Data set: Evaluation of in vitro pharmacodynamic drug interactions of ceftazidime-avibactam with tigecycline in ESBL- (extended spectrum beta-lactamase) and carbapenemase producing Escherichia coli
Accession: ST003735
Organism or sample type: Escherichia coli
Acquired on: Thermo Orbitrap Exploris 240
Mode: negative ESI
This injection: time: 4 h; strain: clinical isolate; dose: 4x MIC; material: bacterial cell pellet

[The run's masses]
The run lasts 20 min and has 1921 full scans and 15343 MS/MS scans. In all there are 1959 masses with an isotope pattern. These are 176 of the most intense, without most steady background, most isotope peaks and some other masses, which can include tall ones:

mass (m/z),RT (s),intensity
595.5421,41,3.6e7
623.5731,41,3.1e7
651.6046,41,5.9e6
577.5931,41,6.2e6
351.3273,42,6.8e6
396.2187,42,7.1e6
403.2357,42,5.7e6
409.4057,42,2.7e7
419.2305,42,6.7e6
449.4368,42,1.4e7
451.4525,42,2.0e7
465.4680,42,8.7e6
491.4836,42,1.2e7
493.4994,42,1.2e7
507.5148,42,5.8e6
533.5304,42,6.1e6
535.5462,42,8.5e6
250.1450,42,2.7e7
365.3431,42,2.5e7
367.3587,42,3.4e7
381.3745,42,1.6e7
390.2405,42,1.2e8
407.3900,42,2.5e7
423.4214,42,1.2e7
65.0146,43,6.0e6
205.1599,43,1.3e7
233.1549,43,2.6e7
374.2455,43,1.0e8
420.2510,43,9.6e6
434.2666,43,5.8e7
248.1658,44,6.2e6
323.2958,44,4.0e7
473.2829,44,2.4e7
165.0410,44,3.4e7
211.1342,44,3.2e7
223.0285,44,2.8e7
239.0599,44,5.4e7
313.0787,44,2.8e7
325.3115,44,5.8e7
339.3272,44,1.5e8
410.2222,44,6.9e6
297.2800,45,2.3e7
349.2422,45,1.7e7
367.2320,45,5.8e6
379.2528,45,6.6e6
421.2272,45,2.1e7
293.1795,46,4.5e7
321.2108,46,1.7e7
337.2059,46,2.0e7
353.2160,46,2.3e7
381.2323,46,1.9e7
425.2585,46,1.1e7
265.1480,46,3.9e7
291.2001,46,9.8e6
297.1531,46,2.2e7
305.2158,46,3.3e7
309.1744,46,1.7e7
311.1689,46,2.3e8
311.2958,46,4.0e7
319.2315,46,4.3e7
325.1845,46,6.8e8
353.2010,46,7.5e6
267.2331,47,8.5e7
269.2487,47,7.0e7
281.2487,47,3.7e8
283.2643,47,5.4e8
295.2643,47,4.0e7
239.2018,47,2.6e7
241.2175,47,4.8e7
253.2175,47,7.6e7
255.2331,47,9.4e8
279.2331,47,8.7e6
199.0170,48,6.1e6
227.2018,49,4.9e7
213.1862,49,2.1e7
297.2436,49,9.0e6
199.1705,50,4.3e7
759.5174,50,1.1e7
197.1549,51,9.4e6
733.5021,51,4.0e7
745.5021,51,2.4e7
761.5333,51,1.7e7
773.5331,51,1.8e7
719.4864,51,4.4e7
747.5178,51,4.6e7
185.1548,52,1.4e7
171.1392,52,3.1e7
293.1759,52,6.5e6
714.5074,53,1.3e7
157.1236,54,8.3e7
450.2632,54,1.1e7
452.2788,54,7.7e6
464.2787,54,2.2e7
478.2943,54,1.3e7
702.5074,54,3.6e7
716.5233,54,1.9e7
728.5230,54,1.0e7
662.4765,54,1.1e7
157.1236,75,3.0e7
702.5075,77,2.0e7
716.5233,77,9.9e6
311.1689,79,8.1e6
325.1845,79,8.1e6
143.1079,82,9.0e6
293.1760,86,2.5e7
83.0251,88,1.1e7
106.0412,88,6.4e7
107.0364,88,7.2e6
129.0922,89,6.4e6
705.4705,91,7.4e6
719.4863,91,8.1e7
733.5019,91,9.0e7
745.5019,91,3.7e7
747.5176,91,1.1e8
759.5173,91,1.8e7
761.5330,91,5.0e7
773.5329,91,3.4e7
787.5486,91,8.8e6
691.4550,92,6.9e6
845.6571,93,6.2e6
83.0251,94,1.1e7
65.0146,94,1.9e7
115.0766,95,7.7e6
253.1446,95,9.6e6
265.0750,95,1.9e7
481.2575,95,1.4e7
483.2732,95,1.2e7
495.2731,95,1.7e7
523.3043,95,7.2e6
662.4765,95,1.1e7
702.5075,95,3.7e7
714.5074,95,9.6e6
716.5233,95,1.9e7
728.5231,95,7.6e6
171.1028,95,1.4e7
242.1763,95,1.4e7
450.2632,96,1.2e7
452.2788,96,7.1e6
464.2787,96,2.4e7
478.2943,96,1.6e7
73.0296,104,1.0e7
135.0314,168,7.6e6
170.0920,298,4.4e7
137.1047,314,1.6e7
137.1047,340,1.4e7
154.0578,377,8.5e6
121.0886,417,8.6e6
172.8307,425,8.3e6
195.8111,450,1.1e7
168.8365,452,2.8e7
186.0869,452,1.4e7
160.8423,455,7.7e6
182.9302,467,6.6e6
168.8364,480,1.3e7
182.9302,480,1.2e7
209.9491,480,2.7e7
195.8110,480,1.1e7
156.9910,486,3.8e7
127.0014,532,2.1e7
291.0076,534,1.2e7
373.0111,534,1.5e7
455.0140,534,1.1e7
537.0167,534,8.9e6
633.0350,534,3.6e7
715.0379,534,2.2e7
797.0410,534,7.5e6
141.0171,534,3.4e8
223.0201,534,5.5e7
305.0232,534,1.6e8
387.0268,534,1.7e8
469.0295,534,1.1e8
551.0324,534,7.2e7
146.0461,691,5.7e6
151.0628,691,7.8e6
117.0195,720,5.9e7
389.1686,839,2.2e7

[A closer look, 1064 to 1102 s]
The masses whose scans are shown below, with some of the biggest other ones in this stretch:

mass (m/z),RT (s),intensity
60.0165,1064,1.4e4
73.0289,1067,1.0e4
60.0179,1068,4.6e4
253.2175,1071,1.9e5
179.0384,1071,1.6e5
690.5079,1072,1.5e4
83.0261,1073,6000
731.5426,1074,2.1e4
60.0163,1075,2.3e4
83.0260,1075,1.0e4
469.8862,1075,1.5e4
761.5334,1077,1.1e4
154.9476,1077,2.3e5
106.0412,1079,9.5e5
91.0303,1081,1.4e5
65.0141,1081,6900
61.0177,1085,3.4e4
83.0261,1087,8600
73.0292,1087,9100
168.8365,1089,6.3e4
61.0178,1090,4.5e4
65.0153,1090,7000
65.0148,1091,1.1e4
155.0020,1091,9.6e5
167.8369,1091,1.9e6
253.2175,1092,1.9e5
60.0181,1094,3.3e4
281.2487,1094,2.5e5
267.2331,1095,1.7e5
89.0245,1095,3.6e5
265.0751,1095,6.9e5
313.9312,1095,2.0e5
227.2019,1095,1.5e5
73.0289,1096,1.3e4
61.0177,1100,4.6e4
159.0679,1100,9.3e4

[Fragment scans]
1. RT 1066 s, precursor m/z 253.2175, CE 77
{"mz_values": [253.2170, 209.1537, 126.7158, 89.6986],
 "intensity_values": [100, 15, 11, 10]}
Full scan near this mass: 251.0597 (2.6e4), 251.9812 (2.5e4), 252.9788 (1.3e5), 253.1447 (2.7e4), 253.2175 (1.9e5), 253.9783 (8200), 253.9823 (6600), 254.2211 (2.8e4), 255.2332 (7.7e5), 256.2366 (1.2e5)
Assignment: The ion is C16H29O2-. This scan alone may not settle the call.

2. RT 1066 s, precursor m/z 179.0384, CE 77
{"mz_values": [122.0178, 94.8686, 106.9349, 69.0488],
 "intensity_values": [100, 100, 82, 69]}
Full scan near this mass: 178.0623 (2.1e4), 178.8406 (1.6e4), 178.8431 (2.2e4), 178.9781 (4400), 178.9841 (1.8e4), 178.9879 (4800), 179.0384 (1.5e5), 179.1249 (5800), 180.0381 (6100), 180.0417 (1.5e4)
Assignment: Best ion formula, uncertain: C6H11O4S-. This scan alone may not settle the call. Much of the strong signal is not assigned to this ion.

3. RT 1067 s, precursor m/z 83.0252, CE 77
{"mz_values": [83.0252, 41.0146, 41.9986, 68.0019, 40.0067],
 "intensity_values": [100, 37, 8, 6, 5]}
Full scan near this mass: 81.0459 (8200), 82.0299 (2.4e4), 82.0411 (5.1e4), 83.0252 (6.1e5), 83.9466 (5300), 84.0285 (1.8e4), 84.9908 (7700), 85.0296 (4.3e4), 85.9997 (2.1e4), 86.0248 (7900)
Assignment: Likely formula C3H4N2O ([M-H]-, ion C3H3N2O-). Estimated probability 0.98.
Fragment ions:
- m/z 83.0252 C3H3N2O- precursor
- m/z 68.0019 C2N2O-•
- m/z 41.9986 CNO- (C2H3N lost)
Ranked candidates for C3H4N2O [M-H]-:
- N-cyanoacetamide, CC(=O)NC#N 43%
- other 57%

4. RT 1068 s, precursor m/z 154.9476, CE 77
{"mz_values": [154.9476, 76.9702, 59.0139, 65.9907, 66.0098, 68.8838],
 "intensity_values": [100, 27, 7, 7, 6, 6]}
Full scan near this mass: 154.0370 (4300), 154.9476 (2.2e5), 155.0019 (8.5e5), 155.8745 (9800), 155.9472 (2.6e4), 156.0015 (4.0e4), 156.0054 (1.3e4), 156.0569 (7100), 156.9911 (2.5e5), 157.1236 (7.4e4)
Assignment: The ion is C2H3O4S2-. This scan alone may not settle the call. Estimated probability 0.91. The spectrum may be mixed.
Fragment ions:
- m/z 154.9476 C2H3O4S2- precursor
- m/z 76.9702 CHO2S- (CH2O2S lost)
- m/z 59.0139 C2H3O2- (O2S2 lost)

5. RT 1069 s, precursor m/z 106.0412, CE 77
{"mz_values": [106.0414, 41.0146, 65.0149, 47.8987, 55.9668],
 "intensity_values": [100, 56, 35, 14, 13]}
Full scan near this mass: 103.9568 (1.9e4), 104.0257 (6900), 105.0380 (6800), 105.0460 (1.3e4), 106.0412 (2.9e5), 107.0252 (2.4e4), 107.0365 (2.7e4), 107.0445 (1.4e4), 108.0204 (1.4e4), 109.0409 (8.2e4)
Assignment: Likely formula C5H5N3 ([M-H]-, ion C5H4N3-). Estimated probability 0.91.
Fragment ions:
- m/z 106.0414 C5H4N3- precursor
- m/z 65.0149 C3HN2- (C2H3N lost)

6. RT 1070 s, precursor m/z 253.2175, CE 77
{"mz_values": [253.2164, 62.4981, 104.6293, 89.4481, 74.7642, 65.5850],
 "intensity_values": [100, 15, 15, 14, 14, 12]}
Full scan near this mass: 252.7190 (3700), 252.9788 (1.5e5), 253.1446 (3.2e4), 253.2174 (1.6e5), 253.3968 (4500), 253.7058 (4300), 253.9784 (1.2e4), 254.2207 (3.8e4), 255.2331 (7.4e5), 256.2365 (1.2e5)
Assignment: The ion is C16H29O2-. This scan alone may not settle the call. The spectrum may be mixed.

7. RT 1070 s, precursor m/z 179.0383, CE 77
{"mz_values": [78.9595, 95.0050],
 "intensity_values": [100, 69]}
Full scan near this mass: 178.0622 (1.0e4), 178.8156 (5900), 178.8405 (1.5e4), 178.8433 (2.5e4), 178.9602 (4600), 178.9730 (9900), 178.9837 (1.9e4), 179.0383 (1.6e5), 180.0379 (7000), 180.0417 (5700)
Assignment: Best ion formula, uncertain: C6H11O4S-. This scan alone may not settle the call. Much of the strong signal is not assigned to this ion.

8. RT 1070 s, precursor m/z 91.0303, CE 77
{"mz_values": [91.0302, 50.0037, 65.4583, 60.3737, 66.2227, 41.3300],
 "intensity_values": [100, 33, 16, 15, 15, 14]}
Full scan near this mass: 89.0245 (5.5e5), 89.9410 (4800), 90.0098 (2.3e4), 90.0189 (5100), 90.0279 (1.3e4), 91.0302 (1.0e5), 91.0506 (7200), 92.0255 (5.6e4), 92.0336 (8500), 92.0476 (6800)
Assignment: The ion is C5H3N2-. This scan alone may not settle the call.

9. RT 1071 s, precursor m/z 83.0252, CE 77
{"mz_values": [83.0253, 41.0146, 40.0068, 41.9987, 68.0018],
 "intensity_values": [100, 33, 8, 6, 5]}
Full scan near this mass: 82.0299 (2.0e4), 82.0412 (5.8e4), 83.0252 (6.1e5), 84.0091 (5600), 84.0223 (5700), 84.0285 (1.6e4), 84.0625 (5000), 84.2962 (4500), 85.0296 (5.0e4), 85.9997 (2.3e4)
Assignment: Likely formula C3H4N2O ([M-H]-, ion C3H3N2O-). Estimated probability 0.98.
Fragment ions:
- m/z 83.0253 C3H3N2O- precursor
- m/z 68.0018 C2N2O-•
- m/z 41.9987 CNO- (C2H3N lost)
Ranked candidates for C3H4N2O [M-H]-:
- N-cyanoacetamide, CC(=O)NC#N 43%
- other 57%

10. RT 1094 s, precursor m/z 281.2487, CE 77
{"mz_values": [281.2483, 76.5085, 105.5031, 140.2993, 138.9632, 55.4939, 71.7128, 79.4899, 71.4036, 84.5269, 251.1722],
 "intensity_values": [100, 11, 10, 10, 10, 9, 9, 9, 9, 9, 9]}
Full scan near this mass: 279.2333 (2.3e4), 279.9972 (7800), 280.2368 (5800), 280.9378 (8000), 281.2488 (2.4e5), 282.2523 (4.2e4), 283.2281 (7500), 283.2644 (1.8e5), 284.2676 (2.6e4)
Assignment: Best ion formula, uncertain: C18H33O2-. This scan alone may not settle the call.

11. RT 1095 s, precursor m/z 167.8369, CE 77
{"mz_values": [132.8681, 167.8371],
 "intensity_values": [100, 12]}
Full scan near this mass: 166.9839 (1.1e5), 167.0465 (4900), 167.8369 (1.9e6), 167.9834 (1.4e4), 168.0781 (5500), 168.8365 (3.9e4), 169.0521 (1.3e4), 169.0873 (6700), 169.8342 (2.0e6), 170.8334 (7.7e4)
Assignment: Likely inorganic or metal-containing ion. This scan alone may not settle the call. Estimated probability 0.78.

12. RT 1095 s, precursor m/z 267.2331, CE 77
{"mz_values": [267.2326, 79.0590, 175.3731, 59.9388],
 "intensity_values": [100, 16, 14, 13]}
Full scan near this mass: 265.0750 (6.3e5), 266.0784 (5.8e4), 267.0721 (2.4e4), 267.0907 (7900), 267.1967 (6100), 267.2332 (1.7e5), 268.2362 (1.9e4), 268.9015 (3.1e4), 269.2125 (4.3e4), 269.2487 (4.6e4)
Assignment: Best ion formula, uncertain: C17H31O2-. This scan alone may not settle the call.

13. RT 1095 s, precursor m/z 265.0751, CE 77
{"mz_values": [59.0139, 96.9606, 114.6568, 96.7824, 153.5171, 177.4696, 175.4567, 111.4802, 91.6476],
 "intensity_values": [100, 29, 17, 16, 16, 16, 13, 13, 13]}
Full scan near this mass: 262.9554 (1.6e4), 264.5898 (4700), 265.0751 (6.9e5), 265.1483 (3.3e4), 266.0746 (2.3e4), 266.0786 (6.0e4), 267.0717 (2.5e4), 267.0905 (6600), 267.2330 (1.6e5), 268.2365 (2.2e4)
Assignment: The ion is C10H17O6S-. This scan alone may not settle the call. Estimated probability 0.92.
Fragment ions:
- m/z 96.9606 HO4S-
- m/z 59.0139 C2H3O2-

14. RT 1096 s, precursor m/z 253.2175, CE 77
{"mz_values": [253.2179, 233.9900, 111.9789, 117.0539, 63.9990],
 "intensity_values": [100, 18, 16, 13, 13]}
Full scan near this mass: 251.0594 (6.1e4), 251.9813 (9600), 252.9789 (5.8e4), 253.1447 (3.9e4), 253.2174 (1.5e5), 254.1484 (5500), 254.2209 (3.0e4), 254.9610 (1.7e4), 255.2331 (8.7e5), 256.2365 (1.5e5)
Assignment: The ion is C16H29O2-.

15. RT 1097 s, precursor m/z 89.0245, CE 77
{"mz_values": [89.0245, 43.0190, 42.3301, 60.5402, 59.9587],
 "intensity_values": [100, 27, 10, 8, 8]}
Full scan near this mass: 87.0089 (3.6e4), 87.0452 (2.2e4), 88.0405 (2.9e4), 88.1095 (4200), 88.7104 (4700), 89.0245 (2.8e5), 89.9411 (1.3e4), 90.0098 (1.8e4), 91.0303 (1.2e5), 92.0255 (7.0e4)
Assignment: The ion is C3H5O3-. This scan alone may not settle the call. Estimated probability 0.98.
Fragment ions:
- m/z 89.0245 C3H5O3- precursor
- m/z 43.0190 C2H3O- (CH2O2 lost)

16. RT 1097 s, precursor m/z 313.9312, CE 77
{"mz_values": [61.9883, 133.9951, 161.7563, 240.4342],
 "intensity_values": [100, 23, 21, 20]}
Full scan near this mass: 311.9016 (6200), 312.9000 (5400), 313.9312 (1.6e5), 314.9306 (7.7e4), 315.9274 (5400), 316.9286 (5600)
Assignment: Likely inorganic or metal-containing ion. This scan alone may not settle the call. Estimated probability 0.78.

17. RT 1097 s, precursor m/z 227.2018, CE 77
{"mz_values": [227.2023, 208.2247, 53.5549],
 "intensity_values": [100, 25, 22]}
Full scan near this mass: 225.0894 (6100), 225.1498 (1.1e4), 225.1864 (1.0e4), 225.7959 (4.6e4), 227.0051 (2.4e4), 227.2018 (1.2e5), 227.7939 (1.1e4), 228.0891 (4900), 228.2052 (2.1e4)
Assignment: Best ion formula, uncertain: C14H27O2-. This scan alone may not settle the call.

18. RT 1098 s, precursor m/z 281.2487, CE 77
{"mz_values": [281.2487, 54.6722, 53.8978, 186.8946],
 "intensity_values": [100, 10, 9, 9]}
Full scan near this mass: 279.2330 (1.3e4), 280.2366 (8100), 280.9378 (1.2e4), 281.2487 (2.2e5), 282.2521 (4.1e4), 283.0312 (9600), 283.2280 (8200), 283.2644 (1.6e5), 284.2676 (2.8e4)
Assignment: The ion is C18H33O2-. This scan alone may not settle the call.

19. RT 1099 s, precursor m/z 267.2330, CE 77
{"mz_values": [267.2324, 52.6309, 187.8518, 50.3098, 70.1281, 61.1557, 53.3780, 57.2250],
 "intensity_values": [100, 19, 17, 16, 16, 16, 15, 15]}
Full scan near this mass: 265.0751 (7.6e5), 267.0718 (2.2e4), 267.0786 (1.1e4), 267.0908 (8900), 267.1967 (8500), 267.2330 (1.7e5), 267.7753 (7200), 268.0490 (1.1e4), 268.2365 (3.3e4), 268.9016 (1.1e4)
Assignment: Best ion formula, uncertain: C17H31O2-. This scan alone may not settle the call. Much of the strong signal is not assigned to this ion.

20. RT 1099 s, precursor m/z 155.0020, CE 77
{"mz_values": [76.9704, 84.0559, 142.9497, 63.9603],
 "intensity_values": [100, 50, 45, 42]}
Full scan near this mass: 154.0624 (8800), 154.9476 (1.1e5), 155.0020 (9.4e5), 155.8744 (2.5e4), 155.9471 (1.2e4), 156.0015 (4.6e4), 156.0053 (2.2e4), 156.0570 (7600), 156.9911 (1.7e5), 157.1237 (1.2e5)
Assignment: The ion is C3H7O5S-.

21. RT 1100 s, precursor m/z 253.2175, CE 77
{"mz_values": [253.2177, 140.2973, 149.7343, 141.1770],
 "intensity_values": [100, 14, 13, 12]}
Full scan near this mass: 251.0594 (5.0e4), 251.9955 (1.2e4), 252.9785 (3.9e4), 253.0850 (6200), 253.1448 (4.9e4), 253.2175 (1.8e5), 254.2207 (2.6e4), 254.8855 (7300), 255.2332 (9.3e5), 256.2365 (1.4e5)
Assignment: The ion is C16H29O2-. This scan alone may not settle the call.

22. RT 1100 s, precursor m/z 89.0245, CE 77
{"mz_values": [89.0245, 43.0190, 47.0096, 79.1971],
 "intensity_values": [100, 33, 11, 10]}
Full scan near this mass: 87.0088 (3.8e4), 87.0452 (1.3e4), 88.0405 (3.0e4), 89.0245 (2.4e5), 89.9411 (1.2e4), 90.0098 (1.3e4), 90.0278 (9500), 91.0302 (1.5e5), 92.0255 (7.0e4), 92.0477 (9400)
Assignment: The ion is C3H5O3-. This scan alone may not settle the call. Estimated probability 0.98.
Fragment ions:
- m/z 89.0245 C3H5O3- precursor
- m/z 43.0190 C2H3O- (CH2O2 lost)

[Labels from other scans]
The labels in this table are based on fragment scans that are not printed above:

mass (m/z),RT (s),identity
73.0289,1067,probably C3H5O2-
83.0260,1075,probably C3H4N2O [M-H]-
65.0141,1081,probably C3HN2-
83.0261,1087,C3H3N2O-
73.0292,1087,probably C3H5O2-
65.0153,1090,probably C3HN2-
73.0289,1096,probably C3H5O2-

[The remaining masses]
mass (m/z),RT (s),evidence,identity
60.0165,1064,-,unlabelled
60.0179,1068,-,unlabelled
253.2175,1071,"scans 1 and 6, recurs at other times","probably C16H29O2- (perhaps background, or a peak's tail)"
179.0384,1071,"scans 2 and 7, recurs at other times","tentatively C6H11O4S- (the spectrum may be mixed) (perhaps background, or a peak's tail)"
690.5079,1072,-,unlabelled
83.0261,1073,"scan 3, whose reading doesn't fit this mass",unlabelled
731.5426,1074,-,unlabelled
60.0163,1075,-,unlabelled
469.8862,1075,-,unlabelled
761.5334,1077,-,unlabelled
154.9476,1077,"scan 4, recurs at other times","probably C2H3O4S2- (the spectrum may be mixed) (perhaps background, or a peak's tail)"
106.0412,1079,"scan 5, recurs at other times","probably C5H5N3 [M-H]- (perhaps background, or a peak's tail)"
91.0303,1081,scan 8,probably C5H3N2-
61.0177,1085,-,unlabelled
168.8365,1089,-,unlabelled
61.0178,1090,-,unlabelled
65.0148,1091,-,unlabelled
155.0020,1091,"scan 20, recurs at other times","probably C3H7O5S- (perhaps background, or a peak's tail)"
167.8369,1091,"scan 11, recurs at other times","probably an inorganic or metal-containing ion (perhaps background, or a peak's tail)"
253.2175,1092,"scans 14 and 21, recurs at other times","probably C16H29O2- (perhaps background, or a peak's tail)"
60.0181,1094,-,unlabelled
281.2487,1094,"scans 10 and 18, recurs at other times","tentatively C18H33O2- (perhaps background, or a peak's tail)"
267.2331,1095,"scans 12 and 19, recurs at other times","tentatively C17H31O2- (perhaps background, or a peak's tail)"
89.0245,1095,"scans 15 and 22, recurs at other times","probably C3H5O3- (perhaps background, or a peak's tail)"
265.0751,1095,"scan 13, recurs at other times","probably C10H17O6S- (perhaps background, or a peak's tail)"
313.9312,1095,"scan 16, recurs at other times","probably an inorganic or metal-containing ion (perhaps background, or a peak's tail)"
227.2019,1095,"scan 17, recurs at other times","tentatively C14H27O2- (perhaps background, or a peak's tail)"
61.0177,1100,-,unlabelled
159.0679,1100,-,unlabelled